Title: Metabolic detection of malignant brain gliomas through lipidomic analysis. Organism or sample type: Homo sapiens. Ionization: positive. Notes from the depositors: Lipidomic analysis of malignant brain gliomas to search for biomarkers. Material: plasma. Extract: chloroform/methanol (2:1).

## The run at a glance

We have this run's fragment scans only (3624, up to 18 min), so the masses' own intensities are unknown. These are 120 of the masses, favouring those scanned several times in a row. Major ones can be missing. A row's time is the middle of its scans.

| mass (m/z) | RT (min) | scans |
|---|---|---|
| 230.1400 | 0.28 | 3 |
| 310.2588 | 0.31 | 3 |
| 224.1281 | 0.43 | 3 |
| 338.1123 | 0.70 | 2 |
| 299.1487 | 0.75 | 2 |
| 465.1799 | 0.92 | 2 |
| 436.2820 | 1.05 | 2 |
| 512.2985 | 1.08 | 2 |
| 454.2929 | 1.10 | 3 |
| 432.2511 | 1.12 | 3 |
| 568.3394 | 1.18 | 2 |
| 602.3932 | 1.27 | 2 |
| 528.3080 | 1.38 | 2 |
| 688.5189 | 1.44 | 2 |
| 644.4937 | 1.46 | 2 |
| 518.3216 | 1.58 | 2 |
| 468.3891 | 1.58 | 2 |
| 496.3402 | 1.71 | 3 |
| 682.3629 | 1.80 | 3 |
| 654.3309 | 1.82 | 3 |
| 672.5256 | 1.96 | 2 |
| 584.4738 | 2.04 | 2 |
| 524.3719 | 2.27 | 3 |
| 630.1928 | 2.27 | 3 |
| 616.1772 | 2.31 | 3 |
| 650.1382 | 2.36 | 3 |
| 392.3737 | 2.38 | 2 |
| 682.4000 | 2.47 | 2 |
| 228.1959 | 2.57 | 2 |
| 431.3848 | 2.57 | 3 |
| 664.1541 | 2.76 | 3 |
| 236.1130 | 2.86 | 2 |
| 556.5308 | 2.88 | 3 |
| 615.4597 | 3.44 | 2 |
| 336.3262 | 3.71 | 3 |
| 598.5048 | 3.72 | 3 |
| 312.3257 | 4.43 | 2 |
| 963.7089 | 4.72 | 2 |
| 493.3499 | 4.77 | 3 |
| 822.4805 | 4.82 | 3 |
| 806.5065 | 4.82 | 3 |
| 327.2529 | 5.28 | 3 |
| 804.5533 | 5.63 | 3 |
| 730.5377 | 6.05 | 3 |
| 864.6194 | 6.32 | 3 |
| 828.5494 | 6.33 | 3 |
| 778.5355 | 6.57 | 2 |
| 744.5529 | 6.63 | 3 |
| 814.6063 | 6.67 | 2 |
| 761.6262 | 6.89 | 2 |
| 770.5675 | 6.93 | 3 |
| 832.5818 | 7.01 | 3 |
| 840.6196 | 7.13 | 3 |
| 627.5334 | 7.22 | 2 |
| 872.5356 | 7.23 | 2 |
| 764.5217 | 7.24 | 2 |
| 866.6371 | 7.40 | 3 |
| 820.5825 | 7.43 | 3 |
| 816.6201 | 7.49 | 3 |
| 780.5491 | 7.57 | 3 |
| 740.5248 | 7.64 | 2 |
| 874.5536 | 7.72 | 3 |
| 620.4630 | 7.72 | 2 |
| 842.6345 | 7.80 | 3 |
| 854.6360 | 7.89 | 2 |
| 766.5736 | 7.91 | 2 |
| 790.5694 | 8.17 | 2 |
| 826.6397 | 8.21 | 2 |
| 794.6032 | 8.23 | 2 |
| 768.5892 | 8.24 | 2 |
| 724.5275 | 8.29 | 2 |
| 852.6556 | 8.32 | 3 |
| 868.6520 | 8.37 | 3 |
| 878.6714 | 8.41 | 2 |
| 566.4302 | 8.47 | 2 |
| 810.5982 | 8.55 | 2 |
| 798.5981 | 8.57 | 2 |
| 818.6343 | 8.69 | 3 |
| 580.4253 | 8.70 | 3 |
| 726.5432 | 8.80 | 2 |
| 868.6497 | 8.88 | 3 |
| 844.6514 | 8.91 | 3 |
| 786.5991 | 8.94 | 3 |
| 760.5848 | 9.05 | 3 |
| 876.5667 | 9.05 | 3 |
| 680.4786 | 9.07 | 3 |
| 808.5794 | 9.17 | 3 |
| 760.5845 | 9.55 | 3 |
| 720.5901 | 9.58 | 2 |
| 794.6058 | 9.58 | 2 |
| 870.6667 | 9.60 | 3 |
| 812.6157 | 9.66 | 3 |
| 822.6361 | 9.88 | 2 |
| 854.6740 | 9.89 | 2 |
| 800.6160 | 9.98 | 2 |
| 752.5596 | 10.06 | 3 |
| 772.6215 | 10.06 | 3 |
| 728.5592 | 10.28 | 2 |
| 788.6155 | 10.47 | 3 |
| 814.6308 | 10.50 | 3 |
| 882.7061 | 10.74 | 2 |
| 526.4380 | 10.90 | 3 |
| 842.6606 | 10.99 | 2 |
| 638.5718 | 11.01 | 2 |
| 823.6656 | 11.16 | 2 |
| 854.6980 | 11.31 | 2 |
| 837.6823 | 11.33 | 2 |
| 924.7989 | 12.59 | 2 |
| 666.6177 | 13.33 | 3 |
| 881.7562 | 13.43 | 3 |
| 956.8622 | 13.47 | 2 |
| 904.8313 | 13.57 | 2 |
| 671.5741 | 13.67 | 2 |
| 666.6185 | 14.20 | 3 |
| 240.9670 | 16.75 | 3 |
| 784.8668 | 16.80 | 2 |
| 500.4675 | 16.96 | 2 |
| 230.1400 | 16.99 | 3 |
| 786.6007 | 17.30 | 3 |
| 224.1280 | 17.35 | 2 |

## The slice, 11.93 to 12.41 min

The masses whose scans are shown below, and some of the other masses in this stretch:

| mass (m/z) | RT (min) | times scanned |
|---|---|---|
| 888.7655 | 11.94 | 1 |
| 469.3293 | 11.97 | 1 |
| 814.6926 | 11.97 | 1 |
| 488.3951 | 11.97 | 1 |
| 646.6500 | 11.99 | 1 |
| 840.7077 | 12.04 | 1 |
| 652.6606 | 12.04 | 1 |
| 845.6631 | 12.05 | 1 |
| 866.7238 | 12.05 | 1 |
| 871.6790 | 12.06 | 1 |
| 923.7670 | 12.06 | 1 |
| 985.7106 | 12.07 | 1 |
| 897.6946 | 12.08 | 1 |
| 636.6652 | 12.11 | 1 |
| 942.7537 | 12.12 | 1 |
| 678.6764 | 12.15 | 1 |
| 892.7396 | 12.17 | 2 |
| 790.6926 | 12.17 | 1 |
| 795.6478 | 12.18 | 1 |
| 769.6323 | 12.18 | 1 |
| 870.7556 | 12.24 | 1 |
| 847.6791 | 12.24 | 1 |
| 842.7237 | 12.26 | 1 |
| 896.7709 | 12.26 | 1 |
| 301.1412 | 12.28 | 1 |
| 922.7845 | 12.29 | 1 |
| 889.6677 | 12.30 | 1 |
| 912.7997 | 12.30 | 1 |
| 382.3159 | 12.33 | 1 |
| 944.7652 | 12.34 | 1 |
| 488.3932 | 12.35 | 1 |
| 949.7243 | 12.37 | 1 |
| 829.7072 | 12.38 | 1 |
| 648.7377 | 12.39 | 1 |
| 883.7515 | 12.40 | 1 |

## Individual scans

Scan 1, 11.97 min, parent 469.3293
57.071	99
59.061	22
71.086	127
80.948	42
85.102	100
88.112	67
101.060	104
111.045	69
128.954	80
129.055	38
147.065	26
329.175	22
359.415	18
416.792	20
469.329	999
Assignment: Fragments with one fitting formula: 88.112 C5H14N+, 85.102 C6H13+, 71.086 C5H11+, 59.061 C2H7N2+, 57.071 C4H9+. Tentative formulas, best first: C22H49N2O6S+, score 0.11.

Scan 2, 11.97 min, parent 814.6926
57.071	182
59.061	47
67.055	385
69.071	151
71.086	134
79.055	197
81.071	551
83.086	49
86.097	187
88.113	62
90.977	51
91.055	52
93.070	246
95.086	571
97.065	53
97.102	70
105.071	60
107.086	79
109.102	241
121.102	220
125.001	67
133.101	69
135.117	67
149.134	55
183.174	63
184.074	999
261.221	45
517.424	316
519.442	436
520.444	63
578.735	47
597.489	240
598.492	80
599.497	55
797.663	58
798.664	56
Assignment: Level 4: C51H92NO6+.
Fragment ions:
798.664 = C50H88NO6+ (loss of CH4)
597.489 = C39H65O4+
519.442 = C33H59O4+
517.424 = C33H57O4+
261.221 = C18H29O+
149.134 = C11H17+
135.117 = C10H15+
133.101 = C10H13+
121.102 = C9H13+
109.102 = C8H13+
107.086 = C8H11+
105.071 = C8H9+
97.102 = C7H13+
97.065 = C6H9O+
95.086 = C7H11+
93.070 = C7H9+
91.055 = C7H7+
88.113 = C5H14N+
86.097 = C5H12N+
83.086 = C6H11+
81.071 = C6H9+
79.055 = C6H7+
71.086 = C5H11+
69.071 = C5H9+
67.055 = C5H7+
57.071 = C4H9+

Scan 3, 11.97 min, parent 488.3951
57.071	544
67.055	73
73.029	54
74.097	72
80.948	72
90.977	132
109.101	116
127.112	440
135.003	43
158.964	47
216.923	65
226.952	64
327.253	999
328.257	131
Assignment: Tentative composition C27H54NO6+.
Fragment ions:
327.253 = C19H35O4+ (loss of C8H19NO2)
127.112 = C8H15O+
109.101 = C8H13+
73.029 = C3H5O2+
67.055 = C5H7+
57.071 = C4H9+

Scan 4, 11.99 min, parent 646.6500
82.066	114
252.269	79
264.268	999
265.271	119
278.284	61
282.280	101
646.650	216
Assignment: ceramide; Cer 18:1;O2/25:0; C43H85NO3; [M+H-H2O]+.
Fragment ions:
646.650 = C43H84NO2+ (precursor)
282.280 = C18H36NO+
278.284 = C19H36N+
264.268 = C18H34N+
252.269 = C17H34N+
82.066 = C5H8N+

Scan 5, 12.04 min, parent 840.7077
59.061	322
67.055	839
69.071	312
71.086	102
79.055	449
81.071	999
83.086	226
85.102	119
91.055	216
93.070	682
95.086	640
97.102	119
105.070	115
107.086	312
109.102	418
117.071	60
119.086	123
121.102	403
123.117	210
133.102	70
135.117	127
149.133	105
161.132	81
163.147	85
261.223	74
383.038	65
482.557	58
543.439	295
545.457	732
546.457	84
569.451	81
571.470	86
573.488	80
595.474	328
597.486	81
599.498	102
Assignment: triacylglycerol; TG 50:6; C53H90O6; [M+NH4]+.
Fragment ions:
595.474 = C39H63O4+
573.488 = C37H65O4+
546.457 = C34H60NO4+
545.457 = C35H61O4+
261.223 = C18H29O+
149.133 = C11H17+
135.117 = C10H15+
133.102 = C10H13+
123.117 = C9H15+
121.102 = C9H13+
119.086 = C9H11+
117.071 = C9H9+
109.102 = C8H13+
107.086 = C8H11+
105.070 = C8H9+
97.102 = C7H13+
95.086 = C7H11+
93.070 = C7H9+
91.055 = C7H7+
85.102 = C6H13+
83.086 = C6H11+
81.071 = C6H9+
79.055 = C6H7+
71.086 = C5H11+
69.071 = C5H9+
67.055 = C5H7+

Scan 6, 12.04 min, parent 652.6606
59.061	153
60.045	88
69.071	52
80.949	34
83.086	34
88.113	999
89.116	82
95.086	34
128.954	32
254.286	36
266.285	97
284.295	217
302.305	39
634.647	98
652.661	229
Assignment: Probably Cer 42:0;O2, C42H85NO3, as [M+H]+. Estimated probability 0.85.
Fragment ions:
652.661 = C42H86NO3+ (precursor)
284.295 = C18H38NO+
266.285 = C18H36N+
88.113 = C5H14N+
69.071 = C5H9+
60.045 = C2H6NO+

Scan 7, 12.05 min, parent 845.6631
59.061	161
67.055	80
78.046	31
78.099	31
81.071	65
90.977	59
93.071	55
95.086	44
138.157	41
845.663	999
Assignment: Comes out with scan 5, and together they fit one molecule, C53H90O6, as [M+NH4]+ there and [M+Na]+ here. So this ion is probably C53H90NaO6+.

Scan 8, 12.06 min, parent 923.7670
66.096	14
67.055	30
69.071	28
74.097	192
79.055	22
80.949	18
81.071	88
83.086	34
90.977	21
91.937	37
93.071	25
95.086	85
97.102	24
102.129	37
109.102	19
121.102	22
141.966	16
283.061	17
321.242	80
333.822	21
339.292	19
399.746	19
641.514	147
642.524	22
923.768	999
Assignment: Tentative composition C57H104NaO7+. Estimated probability 0.54.
Fragment ions:
923.768 = C57H104NaO7+ (precursor)
339.292 = C21H39O3+
121.102 = C9H13+
109.102 = C8H13+
97.102 = C7H13+
95.086 = C7H11+
93.071 = C7H9+
83.086 = C6H11+
81.071 = C6H9+
79.055 = C6H7+
69.071 = C5H9+
67.055 = C5H7+

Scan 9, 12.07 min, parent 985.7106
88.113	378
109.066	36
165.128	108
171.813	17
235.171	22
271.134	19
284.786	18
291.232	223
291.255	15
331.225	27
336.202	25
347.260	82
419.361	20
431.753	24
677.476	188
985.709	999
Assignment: Ion C60H98NaO9+, likely [M+Na]+ of C60H98O9; structure open. This ion alone may not settle the call. Estimated probability 0.78.
Fragment ions:
985.709 = C60H98NaO9+ (precursor)
347.260 = C22H35O3+
331.225 = C19H32NaO3+
271.134 = C17H19O3+
235.171 = C15H23O2+
165.128 = C11H17O+
109.066 = C7H9O+

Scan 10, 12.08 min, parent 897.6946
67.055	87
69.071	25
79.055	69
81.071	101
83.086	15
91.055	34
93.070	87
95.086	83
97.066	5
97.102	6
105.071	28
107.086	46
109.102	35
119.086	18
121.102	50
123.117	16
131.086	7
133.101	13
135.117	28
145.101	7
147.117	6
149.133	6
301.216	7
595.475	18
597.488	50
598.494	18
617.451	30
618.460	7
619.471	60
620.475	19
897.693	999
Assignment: Ion C57H94NaO6+, likely [M+Na]+ of C57H94O6; structure open. Estimated probability 0.93. Likely class: Glycerolipids.
Fragment ions:
897.693 = C57H94NaO6+ (precursor)
149.133 = C11H17+
147.117 = C11H15+
145.101 = C11H13+
135.117 = C10H15+
133.101 = C10H13+
131.086 = C10H11+
123.117 = C9H15+
121.102 = C9H13+
119.086 = C9H11+
109.102 = C8H13+
107.086 = C8H11+
105.071 = C8H9+
97.102 = C7H13+
97.066 = C6H9O+
95.086 = C7H11+
93.070 = C7H9+
91.055 = C7H7+
83.086 = C6H11+
81.071 = C6H9+
79.055 = C6H7+
69.071 = C5H9+
67.055 = C5H7+

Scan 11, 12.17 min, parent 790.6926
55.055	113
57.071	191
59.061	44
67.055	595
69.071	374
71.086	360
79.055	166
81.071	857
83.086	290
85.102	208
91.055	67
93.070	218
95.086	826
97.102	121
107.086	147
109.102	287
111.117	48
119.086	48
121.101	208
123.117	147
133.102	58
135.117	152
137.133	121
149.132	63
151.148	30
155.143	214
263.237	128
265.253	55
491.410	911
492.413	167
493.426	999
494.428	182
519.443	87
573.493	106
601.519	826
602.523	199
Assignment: triacylglycerol; TG 46:3; C49H88O6; [M+NH4]+. Sum composition; the individual chains are not resolved.
Fragment ions:
601.519 = C39H69O4+ (loss of C10H23NO2)
573.493 = C37H65O4+
519.443 = C33H59O4+
493.426 = C31H57O4+
491.410 = C31H55O4+
265.253 = C18H33O+
263.237 = C18H31O+
155.143 = C10H19O+
149.132 = C11H17+
137.133 = C10H17+
135.117 = C10H15+
133.102 = C10H13+
123.117 = C9H15+
121.101 = C9H13+
119.086 = C9H11+
111.117 = C8H15+
109.102 = C8H13+
107.086 = C8H11+
97.102 = C7H13+
95.086 = C7H11+
93.070 = C7H9+
91.055 = C7H7+
85.102 = C6H13+
83.086 = C6H11+
81.071 = C6H9+
79.055 = C6H7+
71.086 = C5H11+
69.071 = C5H9+
67.055 = C5H7+
57.071 = C4H9+
55.055 = C4H7+

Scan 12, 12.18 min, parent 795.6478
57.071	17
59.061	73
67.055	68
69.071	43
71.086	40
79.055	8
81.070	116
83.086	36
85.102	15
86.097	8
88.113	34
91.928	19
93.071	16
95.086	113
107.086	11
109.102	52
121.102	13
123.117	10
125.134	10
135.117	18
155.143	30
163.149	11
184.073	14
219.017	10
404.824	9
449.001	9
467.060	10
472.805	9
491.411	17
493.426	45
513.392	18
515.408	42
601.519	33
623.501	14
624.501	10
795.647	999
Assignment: Appears at about the same time as scan 11, and the two masses fit one molecule, C49H88O6, as [M+NH4]+ there and [M+Na]+ here. So this ion is probably C49H88NaO6+.
Fragment ions:
795.647 = C49H88NaO6+ (precursor)
623.501 = C39H68NaO4+ (loss of C10H20O2)
515.408 = C31H56NaO4+
513.392 = C31H54NaO4+
163.149 = C12H19+
155.143 = C10H19O+
135.117 = C10H15+
123.117 = C9H15+
121.102 = C9H13+
109.102 = C8H13+
107.086 = C8H11+
95.086 = C7H11+
93.071 = C7H9+
85.102 = C6H13+
83.086 = C6H11+
81.070 = C6H9+
79.055 = C6H7+
71.086 = C5H11+
69.071 = C5H9+
67.055 = C5H7+
57.071 = C4H9+

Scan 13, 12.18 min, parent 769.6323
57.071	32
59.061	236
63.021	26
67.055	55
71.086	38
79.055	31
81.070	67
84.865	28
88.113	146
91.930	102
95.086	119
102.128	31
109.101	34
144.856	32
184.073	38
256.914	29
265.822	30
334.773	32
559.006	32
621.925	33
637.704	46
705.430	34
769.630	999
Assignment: Tentative composition C47H86NaO6+. This scan alone may not settle the call.

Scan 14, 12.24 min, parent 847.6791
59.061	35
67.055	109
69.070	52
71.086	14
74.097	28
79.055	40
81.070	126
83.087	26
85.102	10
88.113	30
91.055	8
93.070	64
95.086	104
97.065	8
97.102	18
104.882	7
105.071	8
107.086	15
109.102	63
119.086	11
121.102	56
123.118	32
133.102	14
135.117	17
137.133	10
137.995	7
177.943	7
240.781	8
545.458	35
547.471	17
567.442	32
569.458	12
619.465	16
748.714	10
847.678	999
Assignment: Tentative composition C53H92NaO6+.
Fragment ions:
847.678 = C53H92NaO6+ (precursor)
137.133 = C10H17+
135.117 = C10H15+
133.102 = C10H13+
123.118 = C9H15+
121.102 = C9H13+
119.086 = C9H11+
109.102 = C8H13+
107.086 = C8H11+
105.071 = C8H9+
97.102 = C7H13+
97.065 = C6H9O+
95.086 = C7H11+
93.070 = C7H9+
91.055 = C7H7+
85.102 = C6H13+
83.087 = C6H11+
81.070 = C6H9+
79.055 = C6H7+
71.086 = C5H11+
69.070 = C5H9+
67.055 = C5H7+

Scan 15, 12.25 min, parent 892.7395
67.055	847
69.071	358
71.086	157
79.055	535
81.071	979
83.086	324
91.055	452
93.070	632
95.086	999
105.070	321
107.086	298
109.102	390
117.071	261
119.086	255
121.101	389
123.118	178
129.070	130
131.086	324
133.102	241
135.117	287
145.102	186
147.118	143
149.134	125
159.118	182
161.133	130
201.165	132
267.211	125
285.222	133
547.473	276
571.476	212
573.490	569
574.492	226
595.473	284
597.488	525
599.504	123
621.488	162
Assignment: Comes out with scan 10, and the two masses fit one molecule, C57H94O6, as [M+Na]+ there and [M+NH4]+ here. Lipid: TG 54:8 (C57H94O6, [M+NH4]+).
Fragment ions:
621.488 = C41H65O4+
599.504 = C39H67O4+
597.488 = C39H65O4+
595.473 = C39H63O4+
573.490 = C37H65O4+
571.476 = C37H63O4+
547.473 = C35H63O4+
285.222 = C20H29O+
267.211 = C20H27+
201.165 = C15H21+
161.133 = C12H17+
159.118 = C12H15+
149.134 = C11H17+
147.118 = C11H15+
145.102 = C11H13+
135.117 = C10H15+
133.102 = C10H13+
131.086 = C10H11+
129.070 = C10H9+
123.118 = C9H15+
121.101 = C9H13+
119.086 = C9H11+
117.071 = C9H9+
109.102 = C8H13+
107.086 = C8H11+
105.070 = C8H9+
95.086 = C7H11+
93.070 = C7H9+
91.055 = C7H7+
83.086 = C6H11+
81.071 = C6H9+
79.055 = C6H7+
71.086 = C5H11+
69.071 = C5H9+
67.055 = C5H7+

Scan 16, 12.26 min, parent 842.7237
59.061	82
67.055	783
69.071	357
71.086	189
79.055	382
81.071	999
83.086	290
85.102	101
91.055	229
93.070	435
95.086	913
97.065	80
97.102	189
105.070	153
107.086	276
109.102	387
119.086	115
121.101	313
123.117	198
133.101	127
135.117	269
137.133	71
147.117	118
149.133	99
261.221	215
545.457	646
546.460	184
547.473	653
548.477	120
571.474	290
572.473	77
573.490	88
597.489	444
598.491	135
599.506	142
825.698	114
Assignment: triacylglycerol; TG 50:5; C53H92O6; [M+NH4]+.
Fragment ions:
825.698 = C53H93O6+ (loss of NH3)
599.506 = C39H67O4+
597.489 = C39H65O4+
573.490 = C37H65O4+
572.473 = C36H62NO4+
571.474 = C37H63O4+
547.473 = C35H63O4+
545.457 = C35H61O4+
149.133 = C11H17+
147.117 = C11H15+
137.133 = C10H17+
135.117 = C10H15+
133.101 = C10H13+
123.117 = C9H15+
121.101 = C9H13+
119.086 = C9H11+
109.102 = C8H13+
107.086 = C8H11+
105.070 = C8H9+
97.102 = C7H13+
97.065 = C6H9O+
95.086 = C7H11+
93.070 = C7H9+
91.055 = C7H7+
85.102 = C6H13+
83.086 = C6H11+
81.071 = C6H9+
79.055 = C6H7+
71.086 = C5H11+
69.071 = C5H9+
67.055 = C5H7+

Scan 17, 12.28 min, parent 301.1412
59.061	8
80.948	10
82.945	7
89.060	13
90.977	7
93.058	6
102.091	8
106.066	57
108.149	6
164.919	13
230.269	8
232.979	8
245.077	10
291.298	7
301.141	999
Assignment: Tentative composition C13H21N2O6+. The call may need more than this one scan. Estimated probability 0.71.
Fragment ions:
301.141 = C13H21N2O6+ (precursor)
245.077 = C9H13N2O6+ (loss of C4H8)
106.066 = C7H8N+ (loss of C6H13NO6)
102.091 = C5H12NO+ (loss of C8H9NO5)
93.058 = C6H7N+•
89.060 = C4H9O2+
59.061 = C2H7N2+

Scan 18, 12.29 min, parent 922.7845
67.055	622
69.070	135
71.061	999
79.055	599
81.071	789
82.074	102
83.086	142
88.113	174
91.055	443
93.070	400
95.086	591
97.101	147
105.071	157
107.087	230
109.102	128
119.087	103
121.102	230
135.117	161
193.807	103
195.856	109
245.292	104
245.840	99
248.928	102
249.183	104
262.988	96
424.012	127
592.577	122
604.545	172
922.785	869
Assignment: Tentative composition C59H104NO6+. Estimated probability 0.75.
Fragment ions:
922.785 = C59H104NO6+ (precursor)
135.117 = C10H15+
121.102 = C9H13+
119.087 = C9H11+
109.102 = C8H13+
107.087 = C8H11+
105.071 = C8H9+
97.101 = C7H13+
95.086 = C7H11+
93.070 = C7H9+
91.055 = C7H7+
83.086 = C6H11+
81.071 = C6H9+
79.055 = C6H7+
69.070 = C5H9+
67.055 = C5H7+

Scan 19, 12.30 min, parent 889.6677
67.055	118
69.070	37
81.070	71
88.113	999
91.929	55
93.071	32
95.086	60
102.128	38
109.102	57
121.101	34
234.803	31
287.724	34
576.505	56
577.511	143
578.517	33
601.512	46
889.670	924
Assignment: The ion is C55H94KO6+. This ion alone may not settle the call.

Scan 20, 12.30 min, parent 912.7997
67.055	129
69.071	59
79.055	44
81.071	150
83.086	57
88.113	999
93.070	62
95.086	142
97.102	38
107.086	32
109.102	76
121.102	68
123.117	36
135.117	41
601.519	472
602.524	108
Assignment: Tentative composition C58H106NO6+. This scan alone may not settle the call. Estimated probability 0.83.
Fragment ions:
601.519 = C39H69O4+
135.117 = C10H15+
121.102 = C9H13+
109.102 = C8H13+
95.086 = C7H11+
93.070 = C7H9+
83.086 = C6H11+
81.071 = C6H9+
79.055 = C6H7+
69.071 = C5H9+
67.055 = C5H7+

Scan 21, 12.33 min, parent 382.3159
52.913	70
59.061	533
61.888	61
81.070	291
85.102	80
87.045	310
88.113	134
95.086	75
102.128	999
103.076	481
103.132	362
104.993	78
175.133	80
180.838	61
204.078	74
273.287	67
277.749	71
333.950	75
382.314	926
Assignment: Fragments with one fitting formula: 102.128 C6H16N+, 95.086 C7H11+, 88.113 C5H14N+, 87.045 C4H7O2+, 85.102 C6H13+, 81.070 C6H9+, 59.061 C2H7N2+.

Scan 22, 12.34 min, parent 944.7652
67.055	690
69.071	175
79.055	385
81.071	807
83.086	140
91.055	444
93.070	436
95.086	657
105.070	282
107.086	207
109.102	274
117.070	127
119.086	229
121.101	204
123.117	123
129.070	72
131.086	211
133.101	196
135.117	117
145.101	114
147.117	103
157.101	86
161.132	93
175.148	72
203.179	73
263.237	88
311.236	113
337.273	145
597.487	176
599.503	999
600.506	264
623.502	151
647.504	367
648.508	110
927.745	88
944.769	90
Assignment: Lipid: TG 58:10 (C61H98O6, [M+NH4]+).
Fragment ions:
944.769 = C61H102NO6+ (precursor)
927.745 = C61H99O6+ (loss of NH3)
647.504 = C43H67O4+
623.502 = C41H67O4+
599.503 = C39H67O4+
597.487 = C39H65O4+
337.273 = C21H37O3+
263.237 = C18H31O+
203.179 = C15H23+
175.148 = C13H19+
161.132 = C12H17+
157.101 = C12H13+
147.117 = C11H15+
145.101 = C11H13+
135.117 = C10H15+
133.101 = C10H13+
131.086 = C10H11+
129.070 = C10H9+
123.117 = C9H15+
121.101 = C9H13+
119.086 = C9H11+
117.070 = C9H9+
109.102 = C8H13+
107.086 = C8H11+
105.070 = C8H9+
95.086 = C7H11+
93.070 = C7H9+
91.055 = C7H7+
83.086 = C6H11+
81.071 = C6H9+
79.055 = C6H7+
69.071 = C5H9+
67.055 = C5H7+

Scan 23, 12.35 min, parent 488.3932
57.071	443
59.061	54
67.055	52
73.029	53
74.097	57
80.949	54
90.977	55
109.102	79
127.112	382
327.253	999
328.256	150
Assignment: Tentative composition C27H54NO6+.
Fragment ions:
327.253 = C19H35O4+ (loss of C8H19NO2)
127.112 = C8H15O+
109.102 = C8H13+
73.029 = C3H5O2+
67.055 = C5H7+
57.071 = C4H9+

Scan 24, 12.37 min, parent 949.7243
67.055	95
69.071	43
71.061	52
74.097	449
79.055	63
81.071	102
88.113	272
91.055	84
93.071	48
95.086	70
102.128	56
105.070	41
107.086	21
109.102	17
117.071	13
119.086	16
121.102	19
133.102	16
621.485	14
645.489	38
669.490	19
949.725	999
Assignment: Comes out with scan 22, and together they fit one molecule, C61H98O6, as [M+NH4]+ there and [M+Na]+ here. That would make the ion C61H98NaO6+.

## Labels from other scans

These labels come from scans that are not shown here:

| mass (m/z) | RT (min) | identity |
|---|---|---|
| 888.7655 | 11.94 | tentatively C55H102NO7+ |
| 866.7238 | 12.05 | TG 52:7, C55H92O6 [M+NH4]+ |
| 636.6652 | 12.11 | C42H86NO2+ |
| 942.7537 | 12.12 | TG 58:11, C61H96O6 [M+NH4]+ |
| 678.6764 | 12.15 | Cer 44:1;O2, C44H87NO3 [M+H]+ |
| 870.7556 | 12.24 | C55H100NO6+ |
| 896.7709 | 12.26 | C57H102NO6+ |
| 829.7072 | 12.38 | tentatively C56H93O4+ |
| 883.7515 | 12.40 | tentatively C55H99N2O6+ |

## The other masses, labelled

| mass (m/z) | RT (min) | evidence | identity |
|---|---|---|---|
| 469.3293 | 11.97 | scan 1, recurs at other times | unassigned (perhaps background, or a peak's tail) |
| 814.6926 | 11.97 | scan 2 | C51H92NO6+ |
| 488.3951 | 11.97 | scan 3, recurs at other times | tentatively C27H54NO6+ (perhaps background, or a peak's tail) |
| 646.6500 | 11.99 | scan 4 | Cer 18:1;O2/25:0, C43H85NO3 [M+H-H2O]+ |
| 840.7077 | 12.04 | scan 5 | TG 50:6, C53H90O6 [M+NH4]+ |
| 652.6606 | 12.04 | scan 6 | likely Cer 42:0;O2, C42H85NO3 [M+H]+ |
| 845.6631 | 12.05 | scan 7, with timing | probably [M+Na]+ of the molecule that gives 840.7077 (TG 50:6) |
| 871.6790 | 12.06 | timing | probably [M+Na]+ of the molecule that gives 866.7238 (TG 52:7) |
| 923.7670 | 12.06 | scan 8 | tentatively C57H104NaO7+ |
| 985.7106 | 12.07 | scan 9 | probably C60H98O9 [M+Na]+ |
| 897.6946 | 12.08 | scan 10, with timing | probably [M+Na]+ of the molecule that gives 892.7396 (TG 54:8) |
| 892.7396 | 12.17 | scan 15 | TG 54:8, C57H94O6 [M+NH4]+ |
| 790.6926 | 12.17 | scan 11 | TG 46:3, C49H88O6 [M+NH4]+ |
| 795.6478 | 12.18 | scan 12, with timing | probably [M+Na]+ of the molecule that gives 790.6926 (TG 46:3) |
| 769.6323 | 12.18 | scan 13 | tentatively C47H86NaO6+ |
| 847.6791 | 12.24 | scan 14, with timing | probably [M+Na]+ of the molecule that gives 842.7237 (TG 50:5) |
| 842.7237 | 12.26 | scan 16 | TG 50:5, C53H92O6 [M+NH4]+ |
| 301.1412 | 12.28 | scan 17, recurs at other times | tentatively C13H21N2O6+ (perhaps background, or a peak's tail) |
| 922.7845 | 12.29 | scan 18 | tentatively C59H104NO6+ |
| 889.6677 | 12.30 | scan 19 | probably C55H94KO6+ |
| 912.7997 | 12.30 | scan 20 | tentatively C58H106NO6+ |
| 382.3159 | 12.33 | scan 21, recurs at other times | unassigned (perhaps background, or a peak's tail) |
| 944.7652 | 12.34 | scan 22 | TG 58:10, C61H98O6 [M+NH4]+ |
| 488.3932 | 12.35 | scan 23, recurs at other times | tentatively C27H54NO6+ (perhaps background, or a peak's tail) |
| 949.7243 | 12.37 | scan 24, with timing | probably [M+Na]+ of the molecule that gives 944.7652 (TG 58:10) |
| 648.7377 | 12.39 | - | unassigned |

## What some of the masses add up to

- At 12.04 min, 2 masses probably come from one molecule, TG 50:6 (C53H90O6): 840.7077 [M+NH4]+ and 845.6631 [M+Na]+.
- At 12.05 min, 2 masses probably come from one molecule, TG 52:7 (C55H92O6): 866.7238 [M+NH4]+ and 871.6790 [M+Na]+.
- At 12.17 min, 2 masses probably come from one molecule, TG 54:8 (C57H94O6): 892.7396 [M+NH4]+ and 897.6946 [M+Na]+.
- At 12.17 min, 2 masses probably come from one molecule, TG 46:3 (C49H88O6): 790.6926 [M+NH4]+ and 795.6478 [M+Na]+.
- At 12.26 min, 2 masses probably come from one molecule, TG 50:5 (C53H92O6): 842.7237 [M+NH4]+ and 847.6791 [M+Na]+.
- At 12.34 min, 2 masses probably come from one molecule, TG 58:10 (C61H98O6): 944.7652 [M+NH4]+ and 949.7243 [M+Na]+.